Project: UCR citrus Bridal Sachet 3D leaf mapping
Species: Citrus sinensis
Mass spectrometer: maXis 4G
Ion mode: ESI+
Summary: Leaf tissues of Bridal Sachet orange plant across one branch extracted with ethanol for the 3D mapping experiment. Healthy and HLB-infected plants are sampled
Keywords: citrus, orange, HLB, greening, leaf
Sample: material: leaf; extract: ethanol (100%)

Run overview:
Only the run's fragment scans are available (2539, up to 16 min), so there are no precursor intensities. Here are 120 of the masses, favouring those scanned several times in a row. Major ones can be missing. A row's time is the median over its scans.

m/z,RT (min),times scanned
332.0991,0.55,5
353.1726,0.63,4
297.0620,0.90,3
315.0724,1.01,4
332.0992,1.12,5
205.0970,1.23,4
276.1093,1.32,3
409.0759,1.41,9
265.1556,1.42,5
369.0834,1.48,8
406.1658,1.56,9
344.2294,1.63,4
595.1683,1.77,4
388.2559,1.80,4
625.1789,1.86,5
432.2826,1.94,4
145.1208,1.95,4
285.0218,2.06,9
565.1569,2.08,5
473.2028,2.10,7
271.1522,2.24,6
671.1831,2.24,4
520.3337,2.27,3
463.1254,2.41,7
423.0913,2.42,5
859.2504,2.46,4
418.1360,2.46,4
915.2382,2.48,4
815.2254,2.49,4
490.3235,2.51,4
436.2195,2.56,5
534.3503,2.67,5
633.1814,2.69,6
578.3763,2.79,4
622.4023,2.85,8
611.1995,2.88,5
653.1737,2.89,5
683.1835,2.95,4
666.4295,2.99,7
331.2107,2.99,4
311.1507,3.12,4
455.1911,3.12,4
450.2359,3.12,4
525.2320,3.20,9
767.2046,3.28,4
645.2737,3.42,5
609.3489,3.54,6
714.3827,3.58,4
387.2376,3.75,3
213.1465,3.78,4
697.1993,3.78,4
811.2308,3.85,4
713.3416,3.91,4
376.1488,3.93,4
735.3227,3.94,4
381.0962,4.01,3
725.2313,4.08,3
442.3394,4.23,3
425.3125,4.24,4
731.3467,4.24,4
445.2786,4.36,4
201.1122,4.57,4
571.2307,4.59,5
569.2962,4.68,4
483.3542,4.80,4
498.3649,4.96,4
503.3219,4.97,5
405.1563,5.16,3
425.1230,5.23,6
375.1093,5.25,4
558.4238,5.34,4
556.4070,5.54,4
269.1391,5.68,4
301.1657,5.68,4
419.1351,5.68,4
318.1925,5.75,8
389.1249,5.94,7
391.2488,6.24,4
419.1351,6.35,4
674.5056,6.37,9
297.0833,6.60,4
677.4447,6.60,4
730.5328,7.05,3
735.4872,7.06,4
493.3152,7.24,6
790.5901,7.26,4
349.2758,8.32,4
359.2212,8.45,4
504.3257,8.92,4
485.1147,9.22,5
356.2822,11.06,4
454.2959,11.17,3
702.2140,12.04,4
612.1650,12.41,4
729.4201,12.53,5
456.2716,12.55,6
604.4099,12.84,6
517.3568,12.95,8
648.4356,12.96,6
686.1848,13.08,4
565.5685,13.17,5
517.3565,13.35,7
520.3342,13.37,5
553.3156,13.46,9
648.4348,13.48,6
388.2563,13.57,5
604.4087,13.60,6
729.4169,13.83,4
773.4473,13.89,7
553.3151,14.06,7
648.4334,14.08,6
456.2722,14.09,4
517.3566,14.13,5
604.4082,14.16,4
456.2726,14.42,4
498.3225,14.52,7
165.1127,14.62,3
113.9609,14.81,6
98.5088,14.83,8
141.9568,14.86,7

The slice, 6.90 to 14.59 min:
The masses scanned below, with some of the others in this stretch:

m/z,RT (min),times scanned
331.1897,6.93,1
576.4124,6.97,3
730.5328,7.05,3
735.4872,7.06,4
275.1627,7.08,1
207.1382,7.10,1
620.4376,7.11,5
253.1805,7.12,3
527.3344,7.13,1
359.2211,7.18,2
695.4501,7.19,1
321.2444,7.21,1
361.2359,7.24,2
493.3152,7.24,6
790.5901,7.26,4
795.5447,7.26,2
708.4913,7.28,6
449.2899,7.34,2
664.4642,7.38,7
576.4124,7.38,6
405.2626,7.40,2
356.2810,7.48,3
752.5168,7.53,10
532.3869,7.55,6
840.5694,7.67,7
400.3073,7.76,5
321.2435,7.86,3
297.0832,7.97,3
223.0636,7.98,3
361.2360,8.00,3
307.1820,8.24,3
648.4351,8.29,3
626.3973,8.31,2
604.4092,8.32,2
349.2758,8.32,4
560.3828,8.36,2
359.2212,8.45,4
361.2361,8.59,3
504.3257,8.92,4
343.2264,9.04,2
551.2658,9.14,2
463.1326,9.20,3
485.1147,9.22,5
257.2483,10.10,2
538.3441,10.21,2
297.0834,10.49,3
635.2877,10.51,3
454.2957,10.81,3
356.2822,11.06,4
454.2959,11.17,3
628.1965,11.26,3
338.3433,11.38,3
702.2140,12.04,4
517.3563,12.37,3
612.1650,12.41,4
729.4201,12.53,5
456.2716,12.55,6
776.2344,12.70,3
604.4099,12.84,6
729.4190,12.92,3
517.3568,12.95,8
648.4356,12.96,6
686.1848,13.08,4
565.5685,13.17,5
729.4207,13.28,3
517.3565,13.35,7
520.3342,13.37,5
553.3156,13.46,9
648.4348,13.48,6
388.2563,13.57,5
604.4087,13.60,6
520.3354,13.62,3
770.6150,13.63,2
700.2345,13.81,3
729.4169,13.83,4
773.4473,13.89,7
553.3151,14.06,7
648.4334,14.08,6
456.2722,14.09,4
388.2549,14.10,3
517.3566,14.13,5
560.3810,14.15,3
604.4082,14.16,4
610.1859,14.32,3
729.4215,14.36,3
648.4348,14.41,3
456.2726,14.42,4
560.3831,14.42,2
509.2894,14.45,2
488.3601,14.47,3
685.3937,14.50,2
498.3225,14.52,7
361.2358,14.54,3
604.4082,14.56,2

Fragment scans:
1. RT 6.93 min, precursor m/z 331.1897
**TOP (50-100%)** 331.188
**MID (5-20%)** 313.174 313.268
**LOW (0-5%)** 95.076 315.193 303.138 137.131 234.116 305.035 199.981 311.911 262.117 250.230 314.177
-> Tentative composition C20H27O4+. This scan alone may not settle the call.

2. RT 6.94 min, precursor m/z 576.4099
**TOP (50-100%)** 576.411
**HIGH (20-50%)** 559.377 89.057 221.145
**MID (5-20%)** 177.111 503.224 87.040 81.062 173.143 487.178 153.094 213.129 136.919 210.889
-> Tentative composition C30H58NO9+. Much of the strong signal is not assigned to this ion.

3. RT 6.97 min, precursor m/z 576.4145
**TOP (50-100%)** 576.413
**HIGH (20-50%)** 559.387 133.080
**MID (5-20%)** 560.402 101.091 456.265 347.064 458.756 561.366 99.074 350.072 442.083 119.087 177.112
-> Ion formula C30H58NO9+; adduct and structure open. This scan alone may not settle the call. Much of the strong signal is not assigned to this ion.

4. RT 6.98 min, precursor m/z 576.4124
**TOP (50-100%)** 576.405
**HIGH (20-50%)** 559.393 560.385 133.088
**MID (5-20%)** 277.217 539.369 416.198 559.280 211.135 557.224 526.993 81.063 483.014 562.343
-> Ion formula C30H58NO9+; adduct and structure open. This scan alone may not settle the call.

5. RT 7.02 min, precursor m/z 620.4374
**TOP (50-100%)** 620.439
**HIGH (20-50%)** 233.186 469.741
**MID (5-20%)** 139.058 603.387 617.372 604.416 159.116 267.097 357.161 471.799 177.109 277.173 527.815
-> Tentative composition C32H62NO10+. This scan alone may not settle the call.

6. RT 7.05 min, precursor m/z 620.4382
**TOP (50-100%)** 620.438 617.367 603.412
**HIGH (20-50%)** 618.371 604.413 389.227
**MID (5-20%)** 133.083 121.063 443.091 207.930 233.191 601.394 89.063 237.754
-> Tentative composition C32H62NO10+. This scan alone may not settle the call.

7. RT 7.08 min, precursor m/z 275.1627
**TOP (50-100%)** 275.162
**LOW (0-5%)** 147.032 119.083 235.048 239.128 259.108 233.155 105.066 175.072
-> Tentative composition C15H24NaO3+. This ion alone may not settle the call.

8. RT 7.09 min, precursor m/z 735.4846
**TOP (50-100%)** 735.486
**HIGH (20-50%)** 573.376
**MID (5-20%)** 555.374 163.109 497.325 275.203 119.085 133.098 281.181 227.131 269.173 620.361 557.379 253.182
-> Tentative composition C38H71O13+. This ion alone may not settle the call.

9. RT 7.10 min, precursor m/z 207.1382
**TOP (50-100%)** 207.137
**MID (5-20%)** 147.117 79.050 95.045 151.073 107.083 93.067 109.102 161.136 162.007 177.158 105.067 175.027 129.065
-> Ion formula C13H19O2+; adduct and structure open.

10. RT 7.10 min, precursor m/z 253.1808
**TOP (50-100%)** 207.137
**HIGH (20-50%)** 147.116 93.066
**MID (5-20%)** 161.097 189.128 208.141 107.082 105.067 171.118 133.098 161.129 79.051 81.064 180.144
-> Ion formula C15H25O3+; adduct and structure open. This scan alone may not settle the call.

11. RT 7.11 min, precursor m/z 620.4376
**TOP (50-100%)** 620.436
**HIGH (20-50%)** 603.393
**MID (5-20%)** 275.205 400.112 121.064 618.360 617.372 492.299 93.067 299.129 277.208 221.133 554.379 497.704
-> Tentative composition C32H62NO10+. This scan alone may not settle the call.

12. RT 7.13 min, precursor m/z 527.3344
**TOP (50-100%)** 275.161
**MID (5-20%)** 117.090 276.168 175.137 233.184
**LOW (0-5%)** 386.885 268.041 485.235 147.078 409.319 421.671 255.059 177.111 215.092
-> Ion formula C30H48NaO6+; adduct and structure open. This scan alone may not settle the call.
Peak formulas, by exact mass:
117.090 C6H13O2+

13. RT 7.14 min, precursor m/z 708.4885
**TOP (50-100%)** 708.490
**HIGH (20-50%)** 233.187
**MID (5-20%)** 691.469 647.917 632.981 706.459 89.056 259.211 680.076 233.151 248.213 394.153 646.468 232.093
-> Tentative composition C36H70NO12+. This spectrum alone may not be enough to confirm it.

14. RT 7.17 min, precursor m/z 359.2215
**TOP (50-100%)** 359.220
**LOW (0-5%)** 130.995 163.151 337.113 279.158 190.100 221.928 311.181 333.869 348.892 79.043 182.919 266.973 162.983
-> Tentative composition C20H32NaO4+. This scan alone may not settle the call.

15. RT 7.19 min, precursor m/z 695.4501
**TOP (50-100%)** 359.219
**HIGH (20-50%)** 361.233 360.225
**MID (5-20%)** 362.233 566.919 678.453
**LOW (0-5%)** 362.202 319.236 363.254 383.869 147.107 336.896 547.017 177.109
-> Tentative composition C40H64NaO8+.

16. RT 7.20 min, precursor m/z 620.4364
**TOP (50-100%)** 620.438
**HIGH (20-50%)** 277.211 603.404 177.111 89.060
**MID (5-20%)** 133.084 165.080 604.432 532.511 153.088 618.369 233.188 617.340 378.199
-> Tentative composition C32H62NO10+.

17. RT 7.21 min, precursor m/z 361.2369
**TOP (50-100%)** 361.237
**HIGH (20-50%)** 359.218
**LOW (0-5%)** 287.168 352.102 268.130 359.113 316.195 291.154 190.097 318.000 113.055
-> Tentative composition C20H34NaO4+. This scan alone may not settle the call.

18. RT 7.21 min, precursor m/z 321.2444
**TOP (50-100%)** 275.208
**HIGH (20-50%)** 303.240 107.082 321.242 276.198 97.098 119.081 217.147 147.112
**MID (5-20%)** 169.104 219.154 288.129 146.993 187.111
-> Tentative composition C20H33O3+. This scan alone may not settle the call. Much of the strong signal is not assigned to this ion.

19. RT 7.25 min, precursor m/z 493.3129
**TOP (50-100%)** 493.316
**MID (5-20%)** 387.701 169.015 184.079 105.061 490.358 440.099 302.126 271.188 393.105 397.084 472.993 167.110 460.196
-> Ion formula C26H46NaO7+; adduct and structure open. This ion alone may not settle the call.

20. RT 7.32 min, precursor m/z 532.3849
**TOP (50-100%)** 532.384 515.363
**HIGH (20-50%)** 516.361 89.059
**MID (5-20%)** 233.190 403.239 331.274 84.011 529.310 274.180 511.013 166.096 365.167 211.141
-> Ion formula C28H54NO8+; adduct and structure open. This scan alone may not settle the call.

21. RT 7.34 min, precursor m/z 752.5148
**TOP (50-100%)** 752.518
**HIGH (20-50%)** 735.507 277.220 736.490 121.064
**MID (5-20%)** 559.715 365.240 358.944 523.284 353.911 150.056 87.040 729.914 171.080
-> Tentative composition C38H74NO13+. This scan alone may not settle the call.

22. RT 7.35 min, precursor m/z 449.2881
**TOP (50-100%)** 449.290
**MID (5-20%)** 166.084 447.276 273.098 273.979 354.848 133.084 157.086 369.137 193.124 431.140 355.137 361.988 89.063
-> Tentative composition C24H42NaO6+. This ion alone may not settle the call.

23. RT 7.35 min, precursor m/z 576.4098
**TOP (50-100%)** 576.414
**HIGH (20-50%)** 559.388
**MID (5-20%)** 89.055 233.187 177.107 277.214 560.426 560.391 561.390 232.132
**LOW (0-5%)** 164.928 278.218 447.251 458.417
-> Tentative composition C30H58NO9+. This scan alone may not settle the call.

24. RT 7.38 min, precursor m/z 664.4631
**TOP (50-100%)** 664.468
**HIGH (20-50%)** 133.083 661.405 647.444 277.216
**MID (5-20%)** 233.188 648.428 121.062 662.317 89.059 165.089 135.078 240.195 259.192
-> Tentative composition C34H66NO11+. This scan alone may not settle the call.

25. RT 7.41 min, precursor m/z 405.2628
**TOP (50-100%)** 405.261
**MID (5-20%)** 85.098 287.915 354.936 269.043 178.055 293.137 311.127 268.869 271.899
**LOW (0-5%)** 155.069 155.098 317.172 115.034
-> Tentative composition C22H38NaO5+. This ion alone may not settle the call.

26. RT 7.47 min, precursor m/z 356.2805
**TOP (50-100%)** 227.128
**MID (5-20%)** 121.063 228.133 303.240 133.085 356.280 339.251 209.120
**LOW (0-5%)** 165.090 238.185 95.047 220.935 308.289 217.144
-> Tentative composition C20H38NO4+.
Peak formulas, by exact mass:
121.063 C8H9O+
165.090 C10H13O2+
217.144 C11H21O4+
227.128 C12H19O4+
339.251 C20H35O4+
356.280 C20H38NO4+ precursor

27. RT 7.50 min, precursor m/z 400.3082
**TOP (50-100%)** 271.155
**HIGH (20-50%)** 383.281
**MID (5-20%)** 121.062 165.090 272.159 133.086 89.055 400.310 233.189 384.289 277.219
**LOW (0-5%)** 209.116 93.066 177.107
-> Tentatively Triton X-45(n=4), CC(C)(C)CC(C)(C)c1ccc(OCCOCCOCCOCCO)cc1 (C22H38O5, [M+NH4]+). Likely class: Benzene and substituted derivatives.
Candidates for C22H38O5 [M+NH4]+, with the chance of each:
0.68 Triton X-45(n=4), CC(C)(C)CC(C)(C)c1ccc(OCCOCCOCCOCCO)cc1
0.03 CCCCCC(C)(C)c1ccc(OCCOCCOCCOCCO)cc1
0.29 none of these
Peak formulas, by exact mass:
165.090 C10H13O2+
271.155 C14H23O5+
383.281 C22H39O5+

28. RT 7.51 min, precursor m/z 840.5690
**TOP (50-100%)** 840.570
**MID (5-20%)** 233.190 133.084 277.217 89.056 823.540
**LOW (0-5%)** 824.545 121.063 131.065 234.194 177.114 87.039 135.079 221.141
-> Tentative composition C42H82NO15+.
Peak formulas, by exact mass:
135.079 C9H11O+
233.190 C16H25O+
277.217 C18H29O2+
823.540 C42H79O15+
840.570 C42H82NO15+ precursor

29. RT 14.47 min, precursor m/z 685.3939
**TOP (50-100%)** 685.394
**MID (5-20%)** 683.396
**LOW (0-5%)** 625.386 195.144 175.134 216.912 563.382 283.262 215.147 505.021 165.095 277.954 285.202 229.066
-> Ion formula C34H62KO11+; adduct and structure open. This ion alone may not settle the call.

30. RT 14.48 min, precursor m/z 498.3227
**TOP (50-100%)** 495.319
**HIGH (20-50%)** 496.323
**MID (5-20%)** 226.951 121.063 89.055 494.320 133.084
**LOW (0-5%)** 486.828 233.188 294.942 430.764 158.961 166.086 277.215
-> Tentative composition C23H49NO8P+. This spectrum alone may not be enough to confirm it. Much of the strong signal is not assigned to this ion.

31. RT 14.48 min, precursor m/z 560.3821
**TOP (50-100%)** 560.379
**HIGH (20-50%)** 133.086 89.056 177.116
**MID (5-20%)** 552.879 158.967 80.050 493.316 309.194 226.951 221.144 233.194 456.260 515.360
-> Losses from the precursor: CH3NO to 515.360. Small ions: 80.050 C5H6N+. No formula scored well. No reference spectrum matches.

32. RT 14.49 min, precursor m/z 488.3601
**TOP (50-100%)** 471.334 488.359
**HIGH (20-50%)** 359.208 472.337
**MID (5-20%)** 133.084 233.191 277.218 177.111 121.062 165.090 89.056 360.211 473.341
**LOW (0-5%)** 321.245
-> [M+NH4]+ of C26H46O7, probably CC(C)(C)CC(C)(C)c1ccc(OCCOCCOCCOCCOCCOCCO)cc1.
Candidates for C26H46O7 [M+NH4]+, with the chance of each:
0.76 CC(C)(C)CC(C)(C)c1ccc(OCCOCCOCCOCCOCCOCCO)cc1
0.24 none of these
Peak formulas, by exact mass:
165.090 C10H13O2+
233.191 C16H25O+
359.208 C18H31O7+
471.334 C26H47O7+
488.359 C26H50NO7+ precursor

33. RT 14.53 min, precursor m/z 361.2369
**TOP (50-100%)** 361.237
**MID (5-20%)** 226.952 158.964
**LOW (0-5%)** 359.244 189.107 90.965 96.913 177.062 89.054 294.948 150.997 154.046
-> Tentative composition C20H34NaO4+. This scan alone may not settle the call.

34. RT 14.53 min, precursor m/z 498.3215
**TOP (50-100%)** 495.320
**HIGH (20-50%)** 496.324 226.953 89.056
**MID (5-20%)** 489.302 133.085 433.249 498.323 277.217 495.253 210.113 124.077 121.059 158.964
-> Tentative composition C23H49NO8P+. This spectrum alone may not be enough to confirm it. Much of the strong signal is not assigned to this ion.

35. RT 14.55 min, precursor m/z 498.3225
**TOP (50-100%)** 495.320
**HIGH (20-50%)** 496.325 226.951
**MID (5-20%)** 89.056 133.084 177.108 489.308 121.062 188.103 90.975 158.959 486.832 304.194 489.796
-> Tentative composition C23H49NO8P+. This spectrum alone may not be enough to confirm it. Much of the strong signal is not assigned to this ion.

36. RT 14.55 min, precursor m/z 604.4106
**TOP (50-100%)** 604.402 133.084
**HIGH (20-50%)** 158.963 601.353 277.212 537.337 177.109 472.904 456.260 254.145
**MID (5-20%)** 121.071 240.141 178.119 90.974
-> Tentative composition C28H62NO10S+. This spectrum alone may not be enough to confirm it. Much of the strong signal is not assigned to this ion.

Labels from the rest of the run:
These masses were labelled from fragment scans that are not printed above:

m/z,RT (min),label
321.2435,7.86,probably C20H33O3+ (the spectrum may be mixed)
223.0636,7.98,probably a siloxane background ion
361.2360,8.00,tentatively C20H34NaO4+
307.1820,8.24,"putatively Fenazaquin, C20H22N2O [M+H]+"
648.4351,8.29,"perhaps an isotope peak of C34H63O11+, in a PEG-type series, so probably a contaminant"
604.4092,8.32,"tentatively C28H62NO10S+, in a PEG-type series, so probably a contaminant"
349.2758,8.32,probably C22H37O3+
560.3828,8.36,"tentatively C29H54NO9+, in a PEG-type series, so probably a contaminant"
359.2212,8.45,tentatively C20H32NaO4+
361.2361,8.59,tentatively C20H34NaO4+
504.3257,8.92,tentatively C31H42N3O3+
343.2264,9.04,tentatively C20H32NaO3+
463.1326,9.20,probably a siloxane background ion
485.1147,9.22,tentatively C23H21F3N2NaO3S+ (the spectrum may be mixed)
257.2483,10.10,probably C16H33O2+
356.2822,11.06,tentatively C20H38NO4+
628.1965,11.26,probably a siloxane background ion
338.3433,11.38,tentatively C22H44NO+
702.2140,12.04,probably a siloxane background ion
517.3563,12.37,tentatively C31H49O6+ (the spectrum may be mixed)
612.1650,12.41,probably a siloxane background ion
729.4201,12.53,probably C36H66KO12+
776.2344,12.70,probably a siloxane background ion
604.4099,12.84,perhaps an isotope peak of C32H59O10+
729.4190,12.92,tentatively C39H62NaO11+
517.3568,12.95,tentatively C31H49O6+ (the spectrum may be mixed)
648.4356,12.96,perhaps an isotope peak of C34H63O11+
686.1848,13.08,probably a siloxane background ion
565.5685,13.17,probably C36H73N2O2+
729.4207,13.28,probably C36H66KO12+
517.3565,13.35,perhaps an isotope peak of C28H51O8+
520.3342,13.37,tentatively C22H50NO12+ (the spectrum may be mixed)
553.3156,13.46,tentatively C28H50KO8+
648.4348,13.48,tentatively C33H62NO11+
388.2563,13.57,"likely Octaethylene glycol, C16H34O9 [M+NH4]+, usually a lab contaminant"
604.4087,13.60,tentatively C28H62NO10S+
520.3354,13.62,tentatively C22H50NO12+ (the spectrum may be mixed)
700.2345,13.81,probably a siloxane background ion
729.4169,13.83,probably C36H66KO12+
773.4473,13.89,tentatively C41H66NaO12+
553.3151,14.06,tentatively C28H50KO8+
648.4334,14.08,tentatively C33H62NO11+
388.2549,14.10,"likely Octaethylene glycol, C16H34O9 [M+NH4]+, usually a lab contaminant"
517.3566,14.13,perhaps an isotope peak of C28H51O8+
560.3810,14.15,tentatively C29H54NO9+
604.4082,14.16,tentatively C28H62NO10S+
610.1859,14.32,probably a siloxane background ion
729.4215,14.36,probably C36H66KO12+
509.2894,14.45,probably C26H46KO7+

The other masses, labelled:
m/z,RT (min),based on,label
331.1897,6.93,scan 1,tentatively C20H27O4+
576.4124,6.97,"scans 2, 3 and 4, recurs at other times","tentatively C30H58NO9+ (the spectrum may be mixed) (perhaps background, or a peak's tail)"
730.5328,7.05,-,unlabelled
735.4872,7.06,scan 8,tentatively C38H71O13+
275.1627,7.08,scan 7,tentatively C15H24NaO3+
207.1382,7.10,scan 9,probably C13H19O2+
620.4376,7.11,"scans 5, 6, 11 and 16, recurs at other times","tentatively C32H62NO10+ (perhaps background, or a peak's tail)"
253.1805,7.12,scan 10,probably C15H25O3+
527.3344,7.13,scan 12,probably C30H48NaO6+
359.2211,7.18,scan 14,tentatively C20H32NaO4+
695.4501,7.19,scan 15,tentatively C40H64NaO8+
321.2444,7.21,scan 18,tentatively C20H33O3+ (the spectrum may be mixed)
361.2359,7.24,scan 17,"tentatively C20H34NaO4+, in a PEG-type series, so probably a contaminant"
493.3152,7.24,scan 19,"probably C26H46NaO7+, in a PEG-type series, so probably a contaminant"
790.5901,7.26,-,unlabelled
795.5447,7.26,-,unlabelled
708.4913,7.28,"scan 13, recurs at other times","tentatively C36H70NO12+ (perhaps background, or a peak's tail)"
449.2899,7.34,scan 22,"tentatively C24H42NaO6+, in a PEG-type series, so probably a contaminant"
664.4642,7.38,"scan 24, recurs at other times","tentatively C34H66NO11+ (perhaps background, or a peak's tail)"
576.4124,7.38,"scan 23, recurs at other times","tentatively C30H58NO9+ (perhaps background, or a peak's tail)"
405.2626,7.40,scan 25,"tentatively C22H38NaO5+, in a PEG-type series, so probably a contaminant"
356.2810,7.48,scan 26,tentatively C20H38NO4+
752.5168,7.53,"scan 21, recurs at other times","tentatively C38H74NO13+ (perhaps background, or a peak's tail)"
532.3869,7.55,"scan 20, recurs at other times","probably C28H54NO8+ (perhaps background, or a peak's tail)"
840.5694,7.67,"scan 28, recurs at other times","tentatively C42H82NO15+ (perhaps background, or a peak's tail)"
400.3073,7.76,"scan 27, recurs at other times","tentatively Triton X-45(n=4), C22H38O5 [M+NH4]+, usually a lab contaminant (perhaps background, or a peak's tail)"
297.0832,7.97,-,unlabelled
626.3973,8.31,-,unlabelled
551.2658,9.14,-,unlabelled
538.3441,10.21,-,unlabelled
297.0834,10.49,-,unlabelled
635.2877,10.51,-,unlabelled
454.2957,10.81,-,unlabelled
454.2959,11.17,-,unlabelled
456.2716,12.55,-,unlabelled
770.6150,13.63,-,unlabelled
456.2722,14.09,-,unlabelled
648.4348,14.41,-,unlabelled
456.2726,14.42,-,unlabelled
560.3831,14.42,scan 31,unlabelled
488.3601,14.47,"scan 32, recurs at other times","likely CC(C)(C)CC(C)(C)c1ccc(OCCOCCOCCOCCOCCOCCO)cc1, C26H46O7 [M+NH4]+, usually a lab contaminant (perhaps background, or a peak's tail)"
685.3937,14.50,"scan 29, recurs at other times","probably C34H62KO11+ (perhaps background, or a peak's tail)"
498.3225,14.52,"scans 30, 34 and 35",tentatively C23H49NO8P+ (the spectrum may be mixed)
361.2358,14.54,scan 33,tentatively C20H34NaO4+
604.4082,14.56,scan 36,tentatively C28H62NO10S+ (the spectrum may be mixed)